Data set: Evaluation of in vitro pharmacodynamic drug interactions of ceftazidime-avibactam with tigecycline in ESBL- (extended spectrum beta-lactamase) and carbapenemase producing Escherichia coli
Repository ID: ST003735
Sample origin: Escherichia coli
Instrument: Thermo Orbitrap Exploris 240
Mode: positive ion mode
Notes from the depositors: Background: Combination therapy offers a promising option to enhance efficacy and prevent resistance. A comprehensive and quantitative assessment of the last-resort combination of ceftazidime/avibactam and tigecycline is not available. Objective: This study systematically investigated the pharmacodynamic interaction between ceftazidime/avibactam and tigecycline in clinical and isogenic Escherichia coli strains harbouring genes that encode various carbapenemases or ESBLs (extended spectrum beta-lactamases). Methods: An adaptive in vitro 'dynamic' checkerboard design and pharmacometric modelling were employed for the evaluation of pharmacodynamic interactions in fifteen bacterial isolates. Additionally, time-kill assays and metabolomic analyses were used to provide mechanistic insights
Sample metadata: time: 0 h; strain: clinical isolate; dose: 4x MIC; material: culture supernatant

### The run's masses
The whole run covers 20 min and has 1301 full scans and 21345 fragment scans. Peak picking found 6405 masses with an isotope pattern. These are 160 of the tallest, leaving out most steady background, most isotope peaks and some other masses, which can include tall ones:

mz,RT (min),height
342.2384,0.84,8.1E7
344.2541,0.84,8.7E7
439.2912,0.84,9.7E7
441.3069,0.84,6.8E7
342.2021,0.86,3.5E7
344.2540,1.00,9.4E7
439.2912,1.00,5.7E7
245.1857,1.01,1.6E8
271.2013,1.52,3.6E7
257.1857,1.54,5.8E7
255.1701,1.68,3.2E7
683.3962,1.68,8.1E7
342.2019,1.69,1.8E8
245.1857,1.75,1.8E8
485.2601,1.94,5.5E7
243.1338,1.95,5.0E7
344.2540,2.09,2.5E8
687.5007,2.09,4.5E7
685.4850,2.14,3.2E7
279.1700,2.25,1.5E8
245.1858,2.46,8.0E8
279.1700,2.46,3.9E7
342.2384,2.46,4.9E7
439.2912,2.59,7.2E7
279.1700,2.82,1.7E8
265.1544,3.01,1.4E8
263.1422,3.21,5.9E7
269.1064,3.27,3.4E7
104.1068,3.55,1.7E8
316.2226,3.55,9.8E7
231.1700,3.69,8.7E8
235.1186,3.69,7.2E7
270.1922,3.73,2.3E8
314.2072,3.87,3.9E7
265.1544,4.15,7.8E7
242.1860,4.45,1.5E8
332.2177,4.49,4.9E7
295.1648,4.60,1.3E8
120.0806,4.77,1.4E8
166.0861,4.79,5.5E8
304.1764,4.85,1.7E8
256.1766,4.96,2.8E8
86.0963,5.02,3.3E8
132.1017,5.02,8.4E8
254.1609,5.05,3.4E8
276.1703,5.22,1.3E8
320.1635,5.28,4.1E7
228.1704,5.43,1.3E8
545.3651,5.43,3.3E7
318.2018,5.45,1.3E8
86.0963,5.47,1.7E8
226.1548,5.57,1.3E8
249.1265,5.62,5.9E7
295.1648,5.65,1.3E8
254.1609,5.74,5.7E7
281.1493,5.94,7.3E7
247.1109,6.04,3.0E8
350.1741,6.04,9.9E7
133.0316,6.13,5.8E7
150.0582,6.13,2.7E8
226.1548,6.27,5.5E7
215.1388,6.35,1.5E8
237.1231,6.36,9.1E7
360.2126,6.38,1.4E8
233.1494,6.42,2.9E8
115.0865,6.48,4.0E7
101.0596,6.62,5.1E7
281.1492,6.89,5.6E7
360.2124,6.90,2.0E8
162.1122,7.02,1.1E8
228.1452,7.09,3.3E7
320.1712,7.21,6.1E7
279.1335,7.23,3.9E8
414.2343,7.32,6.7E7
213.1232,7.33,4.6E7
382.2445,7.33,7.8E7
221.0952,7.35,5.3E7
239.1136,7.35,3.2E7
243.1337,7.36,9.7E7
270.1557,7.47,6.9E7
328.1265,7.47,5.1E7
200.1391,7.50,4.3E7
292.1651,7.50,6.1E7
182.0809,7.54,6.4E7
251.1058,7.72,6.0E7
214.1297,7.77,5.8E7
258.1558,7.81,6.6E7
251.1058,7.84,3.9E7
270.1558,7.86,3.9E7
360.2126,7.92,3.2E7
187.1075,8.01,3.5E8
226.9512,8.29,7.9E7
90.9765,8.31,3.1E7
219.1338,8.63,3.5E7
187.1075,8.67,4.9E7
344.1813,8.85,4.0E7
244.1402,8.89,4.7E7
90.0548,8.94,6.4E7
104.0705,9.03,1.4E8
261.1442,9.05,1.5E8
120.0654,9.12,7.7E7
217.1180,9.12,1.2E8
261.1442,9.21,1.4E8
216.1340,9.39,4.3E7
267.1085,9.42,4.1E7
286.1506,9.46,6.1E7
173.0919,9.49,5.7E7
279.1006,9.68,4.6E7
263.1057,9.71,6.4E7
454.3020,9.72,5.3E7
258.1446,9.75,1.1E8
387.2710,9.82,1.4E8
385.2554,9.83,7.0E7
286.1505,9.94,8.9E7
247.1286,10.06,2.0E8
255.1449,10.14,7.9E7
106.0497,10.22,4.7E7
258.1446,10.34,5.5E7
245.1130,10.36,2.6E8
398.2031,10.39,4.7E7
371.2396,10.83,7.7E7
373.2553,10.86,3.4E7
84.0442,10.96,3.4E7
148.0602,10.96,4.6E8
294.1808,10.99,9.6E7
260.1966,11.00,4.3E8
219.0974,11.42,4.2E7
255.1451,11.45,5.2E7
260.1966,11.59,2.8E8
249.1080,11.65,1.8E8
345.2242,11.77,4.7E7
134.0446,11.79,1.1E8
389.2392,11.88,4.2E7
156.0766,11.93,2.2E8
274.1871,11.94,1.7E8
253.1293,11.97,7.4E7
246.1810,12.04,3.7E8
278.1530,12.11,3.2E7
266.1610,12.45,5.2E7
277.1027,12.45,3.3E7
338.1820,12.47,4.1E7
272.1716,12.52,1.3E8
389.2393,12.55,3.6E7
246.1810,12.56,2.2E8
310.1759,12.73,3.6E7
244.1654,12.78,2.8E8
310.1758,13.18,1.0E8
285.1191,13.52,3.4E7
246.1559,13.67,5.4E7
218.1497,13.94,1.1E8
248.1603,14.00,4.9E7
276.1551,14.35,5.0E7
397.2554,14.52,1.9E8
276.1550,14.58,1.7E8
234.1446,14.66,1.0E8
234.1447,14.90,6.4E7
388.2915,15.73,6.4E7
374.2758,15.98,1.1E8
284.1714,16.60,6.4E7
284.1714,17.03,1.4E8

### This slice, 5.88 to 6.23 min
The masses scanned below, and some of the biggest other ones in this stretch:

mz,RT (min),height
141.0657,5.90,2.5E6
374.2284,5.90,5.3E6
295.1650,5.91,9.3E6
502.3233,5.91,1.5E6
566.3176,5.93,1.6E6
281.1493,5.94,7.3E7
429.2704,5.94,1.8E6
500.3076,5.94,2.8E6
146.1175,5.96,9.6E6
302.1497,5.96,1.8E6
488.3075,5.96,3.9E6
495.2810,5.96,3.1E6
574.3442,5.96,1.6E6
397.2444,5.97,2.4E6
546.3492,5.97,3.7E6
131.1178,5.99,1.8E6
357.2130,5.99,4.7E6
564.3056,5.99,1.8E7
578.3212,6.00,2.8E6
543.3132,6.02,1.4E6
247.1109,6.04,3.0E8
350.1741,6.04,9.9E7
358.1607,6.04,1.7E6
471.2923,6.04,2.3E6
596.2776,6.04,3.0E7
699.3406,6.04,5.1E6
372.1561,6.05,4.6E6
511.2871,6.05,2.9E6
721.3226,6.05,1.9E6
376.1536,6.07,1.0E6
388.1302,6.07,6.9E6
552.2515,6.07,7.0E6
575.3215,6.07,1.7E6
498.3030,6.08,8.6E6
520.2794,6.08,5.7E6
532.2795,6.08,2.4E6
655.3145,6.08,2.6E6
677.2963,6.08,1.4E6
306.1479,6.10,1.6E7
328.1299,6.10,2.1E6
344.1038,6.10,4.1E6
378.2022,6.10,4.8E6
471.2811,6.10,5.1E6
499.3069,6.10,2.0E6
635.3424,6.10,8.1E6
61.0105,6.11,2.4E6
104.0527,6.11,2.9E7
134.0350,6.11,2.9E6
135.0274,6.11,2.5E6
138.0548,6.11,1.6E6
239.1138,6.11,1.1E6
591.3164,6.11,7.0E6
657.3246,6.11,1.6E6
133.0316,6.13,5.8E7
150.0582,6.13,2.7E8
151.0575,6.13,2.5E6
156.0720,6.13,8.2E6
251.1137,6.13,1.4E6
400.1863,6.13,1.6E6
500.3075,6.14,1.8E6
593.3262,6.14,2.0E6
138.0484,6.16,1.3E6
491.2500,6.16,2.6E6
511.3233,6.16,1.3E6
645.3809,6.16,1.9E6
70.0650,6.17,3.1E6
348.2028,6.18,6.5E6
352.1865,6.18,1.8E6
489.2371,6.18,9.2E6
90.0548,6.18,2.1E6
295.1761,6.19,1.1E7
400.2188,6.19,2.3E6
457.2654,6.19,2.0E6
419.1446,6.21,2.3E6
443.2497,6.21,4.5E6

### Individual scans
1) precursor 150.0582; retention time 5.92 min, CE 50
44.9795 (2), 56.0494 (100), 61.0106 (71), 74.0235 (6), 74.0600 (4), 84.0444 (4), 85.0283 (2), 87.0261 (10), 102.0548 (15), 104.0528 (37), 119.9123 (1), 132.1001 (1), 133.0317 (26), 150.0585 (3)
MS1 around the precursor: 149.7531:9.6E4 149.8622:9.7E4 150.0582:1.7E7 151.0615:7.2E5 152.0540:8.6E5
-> [M+H]+ of Methionine (C5H11NO2S); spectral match. CSCCC(N)C(=O)O.
Peaks: 150.0585 precursor | 133.0317 C5H9O2S+ loss of NH3 | 104.0528 C4H10NS+ loss of CH2O2 | 102.0548 C4H8NO2+ loss of CH4S | 87.0261 C4H7S+ loss of CH5NO2 | 85.0283 C4H5O2+ | 84.0444 C4H6NO+ | 74.0600 C3H8NO+ loss of C2H4OS | 74.0235 C2H4NO2+ loss of C3H8S | 61.0106 C2H5S+ loss of C3H7NO2 | 56.0494 C3H6N+ loss of C2H6O2S

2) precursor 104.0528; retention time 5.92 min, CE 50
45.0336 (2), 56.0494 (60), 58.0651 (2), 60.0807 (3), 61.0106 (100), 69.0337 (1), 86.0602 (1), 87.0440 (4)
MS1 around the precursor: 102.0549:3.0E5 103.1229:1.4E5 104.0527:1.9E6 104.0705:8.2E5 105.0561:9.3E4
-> Appears at about the same time as scan 1, which has this ion among its fragments, so it may be a piece broken off in the ion source. Without that clue: Ion formula C4H10NS+; adduct and structure open. Possibly formed in the source. (p = 1.00).
Peaks: 61.0106 C2H5S+ loss of C2H5N | 56.0494 C3H6N+ loss of CH4S

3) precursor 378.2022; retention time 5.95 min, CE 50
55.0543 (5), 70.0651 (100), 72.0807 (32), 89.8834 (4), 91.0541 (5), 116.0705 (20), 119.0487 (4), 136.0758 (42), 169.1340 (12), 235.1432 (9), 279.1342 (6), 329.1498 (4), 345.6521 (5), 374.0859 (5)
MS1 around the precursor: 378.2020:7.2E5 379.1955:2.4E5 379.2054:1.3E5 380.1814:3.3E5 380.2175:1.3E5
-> Likely formula C19H27N3O5 ([M+H]+, ion C19H28N3O5+). (p = 0.94). Likely class: Carboxylic acids and derivatives.
Peaks: 329.1498 C18H21N2O4+ | 279.1342 C14H19N2O4+ loss of C5H9NO | 235.1432 C13H19N2O2+ | 169.1340 C9H17N2O+ | 136.0758 C8H10NO+ | 119.0487 C8H7O+ | 116.0705 C5H10NO2+ | 91.0541 C7H7+ | 72.0807 C4H10N+ | 70.0651 C4H8N+ | 55.0543 C4H7+
Candidates for C19H27N3O5 [M+H]+, with the chance of each: 0.27 Val-Tyr-Pro, CC(C)C(N)C(=O)NC(Cc1ccc(O)cc1)C(=O)N1CCCC1C(=O)O | 0.20 Tyr-Val-Pro, CC(C)C(NC(=O)C(N)Cc1ccc(O)cc1)C(=O)N1CCCC1C(=O)O | 0.53 other

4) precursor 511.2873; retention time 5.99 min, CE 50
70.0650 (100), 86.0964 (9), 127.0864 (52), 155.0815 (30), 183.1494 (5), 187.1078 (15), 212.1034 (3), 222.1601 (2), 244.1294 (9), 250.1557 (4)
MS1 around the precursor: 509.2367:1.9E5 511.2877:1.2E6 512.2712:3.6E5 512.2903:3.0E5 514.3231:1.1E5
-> Best ion formula, uncertain: C23H39N6O7+. (p = 0.58).
Peaks: 244.1294 C10H18N3O4+ | 187.1078 C8H15N2O3+ | 183.1494 C10H19N2O+ | 155.0815 C7H11N2O2+ | 127.0864 C6H11N2O+ | 86.0964 C5H12N+ | 70.0650 C4H8N+
Candidates for C23H38N6O7 [M+H]+, with the chance of each: 0.10 CC(C)CC(NC(=O)C1CCCN1C(=O)CN)C(=O)NCC(=O)N1CCCC1C(=O)NC(C)C(=O)O (in silico) | 0.90 other

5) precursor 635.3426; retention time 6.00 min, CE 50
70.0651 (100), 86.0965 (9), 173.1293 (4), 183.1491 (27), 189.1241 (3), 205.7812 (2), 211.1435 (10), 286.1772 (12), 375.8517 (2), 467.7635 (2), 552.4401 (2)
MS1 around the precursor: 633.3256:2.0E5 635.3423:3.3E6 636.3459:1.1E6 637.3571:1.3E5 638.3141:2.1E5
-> Low-mass fragments fit 86.0965 C5H12N+, 70.0651 C4H8N+. Often a marker: 70.0651 (proline immonium); isomers are possible. Ranked ion formulas (unconfirmed): C31H53N2NaO8P+, score 0.11.

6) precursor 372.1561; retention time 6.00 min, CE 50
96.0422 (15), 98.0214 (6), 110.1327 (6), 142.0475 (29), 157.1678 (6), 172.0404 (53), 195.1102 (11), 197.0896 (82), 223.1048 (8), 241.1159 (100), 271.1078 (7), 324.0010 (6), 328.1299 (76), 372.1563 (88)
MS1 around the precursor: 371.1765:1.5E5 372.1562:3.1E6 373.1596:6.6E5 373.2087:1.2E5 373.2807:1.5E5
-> [M+Na]+ of C14H27N3O5S; a weak lead is Thr-Val-Met, CSCCC(NC(=O)C(NC(=O)C(N)C(C)O)C(C)C)C(=O)O or something close to it. (p = 0.59).
Peaks: 372.1563 precursor | 328.1299 C12H23N3NaO4S+ loss of C2H4O | 271.1078 C10H20N2NaO3S+ | 241.1159 C9H18N2NaO4+ | 223.1048 C9H16N2NaO3+ | 197.0896 C7H14N2NaO3+ | 195.1102 C8H16N2NaO2+ | 172.0404 C5H11NNaO2S+ | 142.0475 C4H9NNaO3+ | 98.0214 C2H5NNaO2+ | 96.0422 C3H7NNaO+

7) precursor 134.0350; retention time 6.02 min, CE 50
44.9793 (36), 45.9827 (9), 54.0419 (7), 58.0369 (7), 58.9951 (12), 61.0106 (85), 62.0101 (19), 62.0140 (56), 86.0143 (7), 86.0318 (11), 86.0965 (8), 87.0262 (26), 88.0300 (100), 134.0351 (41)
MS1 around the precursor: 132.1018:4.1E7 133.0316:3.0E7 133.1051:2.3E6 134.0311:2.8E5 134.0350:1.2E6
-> Ion formula C5H9O2S+; adduct and structure open. The selected precursor is its M+1 isotope peak.

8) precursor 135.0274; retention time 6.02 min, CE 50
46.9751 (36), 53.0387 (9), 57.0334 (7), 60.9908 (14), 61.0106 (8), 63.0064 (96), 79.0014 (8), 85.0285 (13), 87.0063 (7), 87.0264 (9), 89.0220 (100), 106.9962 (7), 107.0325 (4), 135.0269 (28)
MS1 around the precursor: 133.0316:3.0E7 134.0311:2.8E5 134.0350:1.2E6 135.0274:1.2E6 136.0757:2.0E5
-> Neutral losses: CH2O2 to 89.0220. Low-mass fragments fit 85.0285 C4H5O2+, 57.0334 C3H5O+.

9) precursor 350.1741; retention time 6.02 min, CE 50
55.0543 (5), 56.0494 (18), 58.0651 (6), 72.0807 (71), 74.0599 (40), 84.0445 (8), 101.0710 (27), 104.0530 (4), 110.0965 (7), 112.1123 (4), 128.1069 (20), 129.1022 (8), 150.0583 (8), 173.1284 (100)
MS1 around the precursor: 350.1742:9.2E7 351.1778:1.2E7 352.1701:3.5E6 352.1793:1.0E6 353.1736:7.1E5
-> Comes out with scan 6, and together they fit one molecule, C14H27N3O5S, as [M+Na]+ there and [M+H]+ here. [M+H]+ of C14H27N3O5S; a weak lead is Thr-Val-Met, CSCCC(NC(=O)C(NC(=O)C(N)C(C)O)C(C)C)C(=O)O or something close to it. (p = 0.68). Likely class: Carboxylic acids and derivatives.
Peaks: 173.1284 C8H17N2O2+ | 150.0583 C5H12NO2S+ | 129.1022 C6H13N2O+ | 128.1069 C7H14NO+ | 112.1123 C7H14N+ | 110.0965 C7H12N+ | 101.0710 C4H9N2O+ | 84.0445 C4H6NO+ | 74.0599 C3H8NO+ | 72.0807 C4H10N+ | 58.0651 C3H8N+ | 56.0494 C3H6N+ | 55.0543 C4H7+

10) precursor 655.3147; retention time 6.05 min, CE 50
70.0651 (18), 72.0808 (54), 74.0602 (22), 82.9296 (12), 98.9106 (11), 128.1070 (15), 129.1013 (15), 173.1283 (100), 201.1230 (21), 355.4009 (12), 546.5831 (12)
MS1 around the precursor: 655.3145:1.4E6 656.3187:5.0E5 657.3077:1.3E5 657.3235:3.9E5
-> Low-mass fragments fit 173.1283 C8H17N2O2+, 128.1070 C7H14NO+, 74.0602 C3H8NO+, 72.0808 C4H10N+, 70.0651 C4H8N+. Often a marker: 70.0651 (proline immonium); isomers are possible. Ranked ion formulas (unconfirmed): C25H47N6O14+, score 0.23.

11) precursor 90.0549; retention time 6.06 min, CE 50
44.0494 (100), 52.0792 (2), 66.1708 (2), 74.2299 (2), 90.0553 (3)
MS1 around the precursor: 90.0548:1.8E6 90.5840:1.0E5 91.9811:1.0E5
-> Ion formula C3H8NO2+; adduct and structure open. Possibly formed in the source. (p = 1.00).
Peaks: 90.0553 precursor | 44.0494 C2H6N+ loss of CH2O2

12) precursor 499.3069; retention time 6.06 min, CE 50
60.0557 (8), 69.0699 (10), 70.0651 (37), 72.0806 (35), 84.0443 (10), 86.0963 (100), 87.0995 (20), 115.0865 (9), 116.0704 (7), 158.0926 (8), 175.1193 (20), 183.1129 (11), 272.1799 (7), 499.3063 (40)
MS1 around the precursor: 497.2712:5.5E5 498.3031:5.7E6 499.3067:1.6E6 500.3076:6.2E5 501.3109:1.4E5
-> Best ion formula, uncertain: C22H40N7O6+. The selected precursor is its M+1 isotope peak. (p = 0.86)

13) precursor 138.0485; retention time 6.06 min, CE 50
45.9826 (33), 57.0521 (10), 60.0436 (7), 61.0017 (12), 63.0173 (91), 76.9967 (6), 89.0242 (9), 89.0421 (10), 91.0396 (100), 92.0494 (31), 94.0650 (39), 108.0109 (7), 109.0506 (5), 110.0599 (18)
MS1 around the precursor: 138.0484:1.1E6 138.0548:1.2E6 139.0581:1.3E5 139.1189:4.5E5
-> Neutral losses: C2H5NO2 to 63.0173. The spectrum may be mixed.

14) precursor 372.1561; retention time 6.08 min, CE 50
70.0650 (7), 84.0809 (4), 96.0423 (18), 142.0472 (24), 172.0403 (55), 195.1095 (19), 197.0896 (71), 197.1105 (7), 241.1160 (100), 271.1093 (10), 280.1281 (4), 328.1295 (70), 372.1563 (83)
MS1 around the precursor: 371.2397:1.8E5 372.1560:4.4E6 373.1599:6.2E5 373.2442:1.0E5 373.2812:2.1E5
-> [M+Na]+ of C14H27N3O5S; a weak lead is Thr-Val-Met, CSCCC(NC(=O)C(NC(=O)C(N)C(C)O)C(C)C)C(=O)O or something close to it. (p = 0.59).
Peaks: 372.1563 precursor | 328.1295 C12H23N3NaO4S+ loss of C2H4O | 271.1093 C10H20N2NaO3S+ | 241.1160 C9H18N2NaO4+ | 197.1105 C10H17N2S+ | 197.0896 C7H14N2NaO3+ | 195.1095 C8H16N2NaO2+ | 172.0403 C5H11NNaO2S+ | 142.0472 C4H9NNaO3+ | 96.0423 C3H7NNaO+ | 84.0809 C5H10N+ | 70.0650 C4H8N+

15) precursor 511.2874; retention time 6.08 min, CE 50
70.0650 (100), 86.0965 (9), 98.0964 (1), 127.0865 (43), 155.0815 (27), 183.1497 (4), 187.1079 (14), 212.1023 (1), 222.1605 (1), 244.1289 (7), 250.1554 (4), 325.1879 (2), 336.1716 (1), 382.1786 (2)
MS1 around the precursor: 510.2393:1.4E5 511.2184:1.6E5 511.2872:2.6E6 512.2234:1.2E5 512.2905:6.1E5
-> Best ion formula, uncertain: C23H39N6O7+. (p = 0.58).
Peaks: 250.1554 C13H20N3O2+ | 244.1289 C10H18N3O4+ | 187.1079 C8H15N2O3+ | 183.1497 C10H19N2O+ | 155.0815 C7H11N2O2+ | 127.0865 C6H11N2O+ | 86.0965 C5H12N+ | 70.0650 C4H8N+
Candidates for C23H38N6O7 [M+H]+, with the chance of each: 0.10 CC(C)CC(NC(=O)C1CCCN1C(=O)CN)C(=O)NCC(=O)N1CCCC1C(=O)NC(C)C(=O)O (in silico) | 0.90 other

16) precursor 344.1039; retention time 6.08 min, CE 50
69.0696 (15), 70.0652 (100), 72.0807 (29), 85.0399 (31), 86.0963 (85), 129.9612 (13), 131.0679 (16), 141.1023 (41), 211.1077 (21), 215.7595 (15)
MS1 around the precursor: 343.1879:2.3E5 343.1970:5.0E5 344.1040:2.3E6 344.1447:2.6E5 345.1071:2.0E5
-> Likely formula C12H23N3O4S ([M+K]+, ion C12H23KN3O4S+). (p = 0.90). Likely class: Carboxylic acids and derivatives. This ion alone may not settle the call.
Peaks: 211.1077 C10H15N2O3+ | 141.1023 C7H13N2O+ | 86.0963 C5H12N+ | 85.0399 C3H5N2O+ | 72.0807 C4H10N+ | 70.0652 C4H8N+ | 69.0696 C5H9+

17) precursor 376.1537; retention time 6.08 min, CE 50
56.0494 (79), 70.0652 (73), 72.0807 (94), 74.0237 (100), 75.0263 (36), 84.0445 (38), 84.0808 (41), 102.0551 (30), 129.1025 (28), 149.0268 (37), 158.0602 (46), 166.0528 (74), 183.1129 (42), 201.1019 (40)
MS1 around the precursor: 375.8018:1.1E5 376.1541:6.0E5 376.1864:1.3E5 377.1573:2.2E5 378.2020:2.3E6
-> Best ion formula, uncertain: C15H26N3O6S+. (p = 0.80).
Peaks: 201.1019 C12H13N2O+ | 183.1129 C9H15N2O2+ | 166.0528 C5H12NO3S+ | 158.0602 C10H8NO+ | 149.0268 C5H9O3S+ | 129.1025 C6H13N2O+ | 102.0551 C4H8NO2+ | 84.0808 C5H10N+ | 84.0445 C4H6NO+ | 74.0237 C2H4NO2+ | 72.0807 C4H10N+ | 70.0652 C4H8N+ | 56.0494 C3H6N+
Candidates, with the chance of each: 0.09 CC(C)C(NC(=O)C(N)CCC(=O)O)C(=O)NC(CCS(C)=O)C(=O)O as [M+H-H2O]+ (in silico) | 0.07 CC(C)C(NC(=O)C1CCC(=O)N1)C(=O)NC(CCS(C)=O)C(=O)O as [M+H]+ (in silico) | 0.84 other

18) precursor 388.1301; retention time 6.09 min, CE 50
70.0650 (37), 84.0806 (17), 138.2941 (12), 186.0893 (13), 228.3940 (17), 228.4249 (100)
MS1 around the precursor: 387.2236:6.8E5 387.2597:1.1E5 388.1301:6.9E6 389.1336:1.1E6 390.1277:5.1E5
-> Elutes with scan 6, and the two masses fit one molecule, C14H27N3O5S, as [M+Na]+ there and [M+K]+ here. The ion is then C14H27KN3O5S+.

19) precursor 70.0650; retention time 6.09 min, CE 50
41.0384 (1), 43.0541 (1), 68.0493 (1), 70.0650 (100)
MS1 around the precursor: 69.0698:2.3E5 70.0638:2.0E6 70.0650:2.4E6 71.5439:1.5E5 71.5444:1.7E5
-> Ion formula C4H8N+; adduct and structure open. Possibly formed in the source. (p = 0.99).
Peaks: 70.0650 precursor | 43.0541 C3H7+ loss of HCN | 41.0384 C3H5+ loss of CH3N

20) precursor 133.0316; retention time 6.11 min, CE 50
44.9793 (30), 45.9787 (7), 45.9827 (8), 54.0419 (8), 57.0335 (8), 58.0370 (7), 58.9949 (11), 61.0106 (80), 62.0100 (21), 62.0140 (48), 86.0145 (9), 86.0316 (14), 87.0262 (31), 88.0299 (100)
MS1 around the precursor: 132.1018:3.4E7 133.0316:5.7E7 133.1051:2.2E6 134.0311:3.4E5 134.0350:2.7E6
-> Comes out with scan 1, and together they fit one molecule, C5H11NO2S, as [M+H]+ there and [M+H-NH3]+ here. The ion is then C5H9O2S+.

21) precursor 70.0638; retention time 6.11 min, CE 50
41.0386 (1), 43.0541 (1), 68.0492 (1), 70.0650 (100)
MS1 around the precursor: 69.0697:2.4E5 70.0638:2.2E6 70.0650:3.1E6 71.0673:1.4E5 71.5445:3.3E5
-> Best ion formula, uncertain: C4H8N+. (p = 0.88).
Peaks: 70.0650 precursor | 43.0541 C3H7+ loss of HCN | 41.0386 C3H5+ loss of CH3N

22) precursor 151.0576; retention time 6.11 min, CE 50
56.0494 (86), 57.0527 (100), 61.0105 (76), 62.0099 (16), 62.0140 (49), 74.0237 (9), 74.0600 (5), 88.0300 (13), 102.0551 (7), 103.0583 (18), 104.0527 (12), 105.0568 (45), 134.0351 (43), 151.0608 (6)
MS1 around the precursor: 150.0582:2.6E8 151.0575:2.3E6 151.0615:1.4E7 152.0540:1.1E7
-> Low-mass fragments fit 74.0600 C3H8NO+, 74.0237 C2H4NO2+, 56.0494 C3H6N+. The spectrum may be mixed.

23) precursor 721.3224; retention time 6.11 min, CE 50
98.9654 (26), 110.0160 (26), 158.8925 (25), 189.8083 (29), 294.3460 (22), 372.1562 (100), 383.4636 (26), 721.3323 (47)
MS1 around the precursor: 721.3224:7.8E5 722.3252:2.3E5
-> Elutes with scan 6, and together they fit one molecule, C14H27N3O5S, as [M+Na]+ there and [2M+Na]+ here. That would make the ion C28H54N6NaO10S2+.

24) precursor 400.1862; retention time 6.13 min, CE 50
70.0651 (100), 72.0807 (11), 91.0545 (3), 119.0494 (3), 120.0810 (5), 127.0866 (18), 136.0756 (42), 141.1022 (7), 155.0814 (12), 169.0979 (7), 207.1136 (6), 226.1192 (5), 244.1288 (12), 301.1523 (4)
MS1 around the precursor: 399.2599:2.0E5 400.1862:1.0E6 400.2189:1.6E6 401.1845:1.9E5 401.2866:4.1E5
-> Best ion formula, uncertain: C21H26N3O5+. The call may need more than this one scan. (p = 0.75) The spectrum may be mixed.
Peaks: 244.1288 C10H18N3O4+ | 226.1192 C10H16N3O3+ | 207.1136 C11H15N2O2+ | 169.0979 C8H13N2O2+ | 155.0814 C7H11N2O2+ | 141.1022 C7H13N2O+ | 136.0756 C8H10NO+ | 127.0866 C6H11N2O+ | 120.0810 C8H10N+ | 72.0807 C4H10N+ | 70.0651 C4H8N+
Candidates for C21H25N3O5 [M+H]+, with the chance of each: 0.48 Ser-Phe-Phe, NC(CO)C(=O)NC(Cc1ccccc1)C(=O)NC(Cc1ccccc1)C(=O)O | 0.52 other

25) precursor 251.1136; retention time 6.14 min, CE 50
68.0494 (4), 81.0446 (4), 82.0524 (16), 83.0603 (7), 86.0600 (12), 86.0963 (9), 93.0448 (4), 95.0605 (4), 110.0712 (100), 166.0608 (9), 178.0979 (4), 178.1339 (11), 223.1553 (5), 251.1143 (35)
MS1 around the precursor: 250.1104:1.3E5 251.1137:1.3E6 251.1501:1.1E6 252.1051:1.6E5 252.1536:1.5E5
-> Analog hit: Cyclo(his-pro) | O=C1NC(Cc2cnc[nH]2)C(=O)N2CCCC12 | [M+H]+ | delta +15.9949 | +O. So [M+H]+ of C11H14N4O3. Suggests an extra oxygen (hydroxylated or oxidized form). The link is tentative.
Peaks: 251.1143 precursor | 178.0979 C9H12N3O+ loss of C2H3NO2 | 166.0608 C7H8N3O2+ loss of C4H7NO | 110.0712 C5H8N3+ | 95.0605 C5H7N2+ | 93.0448 C5H5N2+ | 86.0600 C4H8NO+ | 83.0603 C4H7N2+ | 81.0446 C4H5N2+

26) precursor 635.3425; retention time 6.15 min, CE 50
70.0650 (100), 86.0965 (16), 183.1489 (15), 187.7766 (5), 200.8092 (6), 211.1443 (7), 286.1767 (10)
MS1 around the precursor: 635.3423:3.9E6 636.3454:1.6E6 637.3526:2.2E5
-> Low-mass fragments fit 86.0965 C5H12N+, 70.0650 C4H8N+. Often a marker: 86.0965 (leucine or isoleucine immonium), 70.0650 (proline immonium); isomers are possible.

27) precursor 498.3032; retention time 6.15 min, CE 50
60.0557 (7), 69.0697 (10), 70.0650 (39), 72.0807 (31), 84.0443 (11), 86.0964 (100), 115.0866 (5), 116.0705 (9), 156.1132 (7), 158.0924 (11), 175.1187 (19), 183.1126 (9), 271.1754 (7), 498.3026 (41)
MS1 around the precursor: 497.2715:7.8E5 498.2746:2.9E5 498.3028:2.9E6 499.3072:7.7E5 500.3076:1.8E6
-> Ion formula C22H40N7O6+; adduct and structure open. (p = 0.97). Likely class: Polypeptides.
Peaks: 498.3026 precursor | 271.1754 C12H23N4O3+ | 183.1126 C9H15N2O2+ | 175.1187 C6H15N4O2+ | 158.0924 C6H12N3O2+ | 156.1132 C7H14N3O+ | 116.0705 C5H10NO2+ | 115.0866 C5H11N2O+ | 86.0964 C5H12N+ | 84.0443 C4H6NO+ | 72.0807 C4H10N+ | 70.0650 C4H8N+ | 69.0697 C5H9+

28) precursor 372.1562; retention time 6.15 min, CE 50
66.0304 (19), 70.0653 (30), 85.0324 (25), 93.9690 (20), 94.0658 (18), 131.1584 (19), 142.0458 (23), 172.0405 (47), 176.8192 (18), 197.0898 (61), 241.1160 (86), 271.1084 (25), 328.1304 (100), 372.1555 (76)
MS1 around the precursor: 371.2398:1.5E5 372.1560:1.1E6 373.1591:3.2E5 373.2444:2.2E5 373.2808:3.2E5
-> [M+Na]+ of C14H27N3O5S; a weak lead is Thr-Val-Met, CSCCC(NC(=O)C(NC(=O)C(N)C(C)O)C(C)C)C(=O)O or something close to it. (p = 0.55).
Peaks: 372.1555 precursor | 328.1304 C12H23N3NaO4S+ loss of C2H4O | 271.1084 C10H20N2NaO3S+ | 241.1160 C9H18N2NaO4+ | 197.0898 C7H14N2NaO3+ | 172.0405 C5H11NNaO2S+ | 94.0658 C6H8N+ | 70.0653 C4H8N+ | 66.0304 C2H5NNa+

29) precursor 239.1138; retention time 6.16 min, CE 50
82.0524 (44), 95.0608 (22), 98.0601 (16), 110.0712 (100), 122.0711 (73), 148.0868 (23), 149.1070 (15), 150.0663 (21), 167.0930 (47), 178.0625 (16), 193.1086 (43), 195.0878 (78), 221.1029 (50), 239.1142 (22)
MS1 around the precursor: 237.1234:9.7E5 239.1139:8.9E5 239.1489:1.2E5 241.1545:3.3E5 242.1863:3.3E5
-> Likely formula C10H14N4O3 ([M+H]+, ion C10H15N4O3+). (p = 0.85). Likely class: Carboxylic acids and derivatives.
Peaks: 239.1142 precursor | 221.1029 C10H13N4O2+ loss of H2O | 195.0878 C8H11N4O2+ loss of C2H4O | 193.1086 C9H13N4O+ loss of CH2O2 | 167.0930 C7H11N4O+ loss of C3H4O2 | 150.0663 C7H8N3O+ loss of C3H7NO2 | 149.1070 C9H13N2+ loss of CH2N2O3 | 148.0868 C8H10N3+ loss of C2H5NO3 | 122.0711 C6H8N3+ | 110.0712 C5H8N3+ | 98.0601 C5H8NO+ | 95.0608 C5H7N2+
Candidates, with the chance of each: 0.13 CC(O)C1NC(=O)C(Cc2cnc[nH]2)NC1=O as [M+H]+ (in silico) | 0.10 Thr-His, CC(O)C(N)C(=O)NC(Cc1cnc[nH]1)C(=O)O as [M+H-H2O]+ | 0.77 other

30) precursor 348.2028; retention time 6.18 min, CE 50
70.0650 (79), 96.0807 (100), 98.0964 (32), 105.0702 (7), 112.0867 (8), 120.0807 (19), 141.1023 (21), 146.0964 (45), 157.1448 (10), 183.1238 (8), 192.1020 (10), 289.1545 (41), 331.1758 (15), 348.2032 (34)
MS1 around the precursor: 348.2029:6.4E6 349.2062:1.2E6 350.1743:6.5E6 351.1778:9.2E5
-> Ion formula C17H26N5O3+; adduct and structure open. (p = 0.93). Likely class: Carboxylic acids and derivatives.
Peaks: 348.2032 precursor | 331.1758 C17H23N4O3+ loss of NH3 | 289.1545 C16H21N2O3+ loss of CH5N3 | 192.1020 C11H14NO2+ | 183.1238 C8H15N4O+ | 157.1448 C7H17N4+ | 146.0964 C10H12N+ | 141.1023 C7H13N2O+ | 120.0807 C8H10N+ | 112.0867 C5H10N3+ | 105.0702 C8H9+ | 98.0964 C6H12N+ | 96.0807 C6H10N+ | 70.0650 C4H8N+

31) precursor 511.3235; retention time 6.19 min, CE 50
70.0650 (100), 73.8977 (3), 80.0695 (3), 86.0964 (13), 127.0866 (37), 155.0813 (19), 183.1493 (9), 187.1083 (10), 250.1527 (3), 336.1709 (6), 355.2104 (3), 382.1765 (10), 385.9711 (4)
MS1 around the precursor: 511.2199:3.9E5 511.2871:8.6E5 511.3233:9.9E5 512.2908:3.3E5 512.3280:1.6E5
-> Ion formula C24H43N6O6+; adduct and structure open. This ion alone may not settle the call. (p = 0.95).
Peaks: 187.1083 C8H15N2O3+ | 183.1493 C10H19N2O+ | 155.0813 C7H11N2O2+ | 127.0866 C6H11N2O+ | 86.0964 C5H12N+ | 70.0650 C4H8N+

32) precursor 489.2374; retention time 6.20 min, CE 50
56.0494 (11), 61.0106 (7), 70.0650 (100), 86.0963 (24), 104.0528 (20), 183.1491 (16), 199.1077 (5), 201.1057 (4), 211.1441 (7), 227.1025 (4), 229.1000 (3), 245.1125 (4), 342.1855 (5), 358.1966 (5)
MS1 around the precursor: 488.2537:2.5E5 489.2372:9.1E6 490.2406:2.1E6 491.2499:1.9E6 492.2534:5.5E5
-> Likely formula C21H36N4O7S ([M+H]+, ion C21H37N4O7S+). (p = 0.97). Likely class: Polypeptides.
Peaks: 358.1966 C16H28N3O6+ | 211.1441 C11H19N2O2+ | 201.1057 C9H17N2OS+ | 199.1077 C9H15N2O3+ | 183.1491 C10H19N2O+ | 104.0528 C4H10NS+ | 86.0963 C5H12N+ | 70.0650 C4H8N+ | 61.0106 C2H5S+ | 56.0494 C3H6N+
Candidates for C21H36N4O7S [M+H]+, with the chance of each: 0.15 CCC(C)C(NC(=O)C1CCCN1C(=O)C(N)CCSC)C(=O)NC(CCC(=O)O)C(=O)O (in silico) | 0.85 other

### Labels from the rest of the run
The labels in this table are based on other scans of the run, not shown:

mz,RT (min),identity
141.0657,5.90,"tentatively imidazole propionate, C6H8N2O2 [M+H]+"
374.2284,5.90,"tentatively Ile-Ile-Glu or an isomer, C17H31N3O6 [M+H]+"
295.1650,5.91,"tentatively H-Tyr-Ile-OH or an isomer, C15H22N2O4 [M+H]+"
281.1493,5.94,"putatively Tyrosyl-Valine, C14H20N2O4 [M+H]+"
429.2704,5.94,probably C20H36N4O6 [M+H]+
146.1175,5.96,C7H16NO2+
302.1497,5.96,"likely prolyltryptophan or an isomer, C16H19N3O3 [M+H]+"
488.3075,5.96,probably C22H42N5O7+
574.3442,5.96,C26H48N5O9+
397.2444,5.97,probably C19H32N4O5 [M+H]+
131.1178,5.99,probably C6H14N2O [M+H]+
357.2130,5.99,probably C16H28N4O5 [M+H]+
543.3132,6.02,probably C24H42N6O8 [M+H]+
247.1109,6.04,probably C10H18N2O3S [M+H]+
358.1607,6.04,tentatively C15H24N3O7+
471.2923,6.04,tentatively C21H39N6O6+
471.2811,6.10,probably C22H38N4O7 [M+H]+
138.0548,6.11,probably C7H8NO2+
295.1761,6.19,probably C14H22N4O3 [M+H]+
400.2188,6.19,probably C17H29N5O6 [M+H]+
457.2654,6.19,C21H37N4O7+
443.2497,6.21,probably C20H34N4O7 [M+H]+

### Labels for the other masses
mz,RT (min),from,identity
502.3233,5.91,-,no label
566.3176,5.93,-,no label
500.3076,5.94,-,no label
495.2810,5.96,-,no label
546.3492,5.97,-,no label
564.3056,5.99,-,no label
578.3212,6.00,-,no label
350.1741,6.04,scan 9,"tentatively Thr-Val-Met or an isomer, C14H27N3O5S [M+H]+"
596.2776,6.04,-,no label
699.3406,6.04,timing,probably [2M+H]+ of the molecule that gives 350.1741 (tentatively Thr-Val-Met or an isomer)
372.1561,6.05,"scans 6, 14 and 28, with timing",probably [M+Na]+ of the molecule that gives 350.1741 (tentatively Thr-Val-Met or an isomer)
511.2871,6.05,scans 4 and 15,tentatively C23H39N6O7+
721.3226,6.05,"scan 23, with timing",probably [2M+Na]+ of the molecule that gives 350.1741 (tentatively Thr-Val-Met or an isomer)
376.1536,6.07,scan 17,tentatively C15H26N3O6S+
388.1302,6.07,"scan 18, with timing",probably [M+K]+ of the molecule that gives 350.1741 (tentatively Thr-Val-Met or an isomer)
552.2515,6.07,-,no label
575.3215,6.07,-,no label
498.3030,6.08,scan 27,C22H40N7O6+
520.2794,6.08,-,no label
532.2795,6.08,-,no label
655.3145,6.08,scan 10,no label
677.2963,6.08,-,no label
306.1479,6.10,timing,probably [M+H]+ of the molecule that gives 344.1038 (C12H23N3O4S)
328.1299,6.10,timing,probably [M+Na]+ of the molecule that gives 344.1038 (C12H23N3O4S)
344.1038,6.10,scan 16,probably C12H23N3O4S [M+K]+
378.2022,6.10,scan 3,probably C19H27N3O5 [M+H]+
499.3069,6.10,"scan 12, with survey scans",probably an isotope peak of 498.3030
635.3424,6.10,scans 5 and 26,no label
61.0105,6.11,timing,probably an in-source fragment of the molecule that gives 150.0582 (putatively Methionine)
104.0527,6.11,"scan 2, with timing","C4H10NS+, probably an in-source fragment of the molecule that gives 150.0582 (putatively Methionine)"
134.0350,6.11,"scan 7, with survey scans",probably an isotope peak of 133.0316
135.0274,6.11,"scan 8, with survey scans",probably an isotope peak of 133.0316
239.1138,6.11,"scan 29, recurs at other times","probably C10H14N4O3 [M+H]+ (perhaps background, or a peak's tail)"
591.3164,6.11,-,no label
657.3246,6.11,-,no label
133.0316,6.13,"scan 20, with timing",probably [M+H-NH3]+ of the molecule that gives 150.0582 (putatively Methionine)
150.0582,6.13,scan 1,"putatively Methionine, C5H11NO2S [M+H]+"
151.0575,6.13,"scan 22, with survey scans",probably an isotope peak of 150.0582
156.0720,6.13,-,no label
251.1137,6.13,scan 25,probably C11H14N4O3 [M+H]+
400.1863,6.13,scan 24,tentatively C21H26N3O5+ (the spectrum may be mixed)
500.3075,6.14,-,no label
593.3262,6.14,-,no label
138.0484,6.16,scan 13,no label
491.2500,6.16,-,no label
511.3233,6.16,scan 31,probably C24H43N6O6+
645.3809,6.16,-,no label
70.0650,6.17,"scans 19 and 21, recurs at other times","C4H8N+ (perhaps background, or a peak's tail)"
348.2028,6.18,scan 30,C17H26N5O3+
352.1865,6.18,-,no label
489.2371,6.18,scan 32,probably C21H36N4O7S [M+H]+
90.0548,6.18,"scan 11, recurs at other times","C3H8NO2+ (perhaps background, or a peak's tail)"
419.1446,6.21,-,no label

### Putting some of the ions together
- At 6.04 min, 5 masses probably come from one molecule, tentatively Thr-Val-Met or an isomer (C14H27N3O5S): 350.1741 [M+H]+, 372.1561 [M+Na]+, 388.1302 [M+K]+, 699.3406 [2M+H]+ and 721.3226 [2M+Na]+.
- At 6.10 min, 3 masses probably come from one molecule, C12H23N3O4S: 344.1038 [M+K]+, 306.1479 [M+H]+ and 328.1299 [M+Na]+.
- At 6.13 min, 4 masses probably come from one molecule, putatively Methionine (C5H11NO2S): 150.0582 [M+H]+, 133.0316 [M+H-NH3]+, 61.0105 fragment and 104.0527 fragment.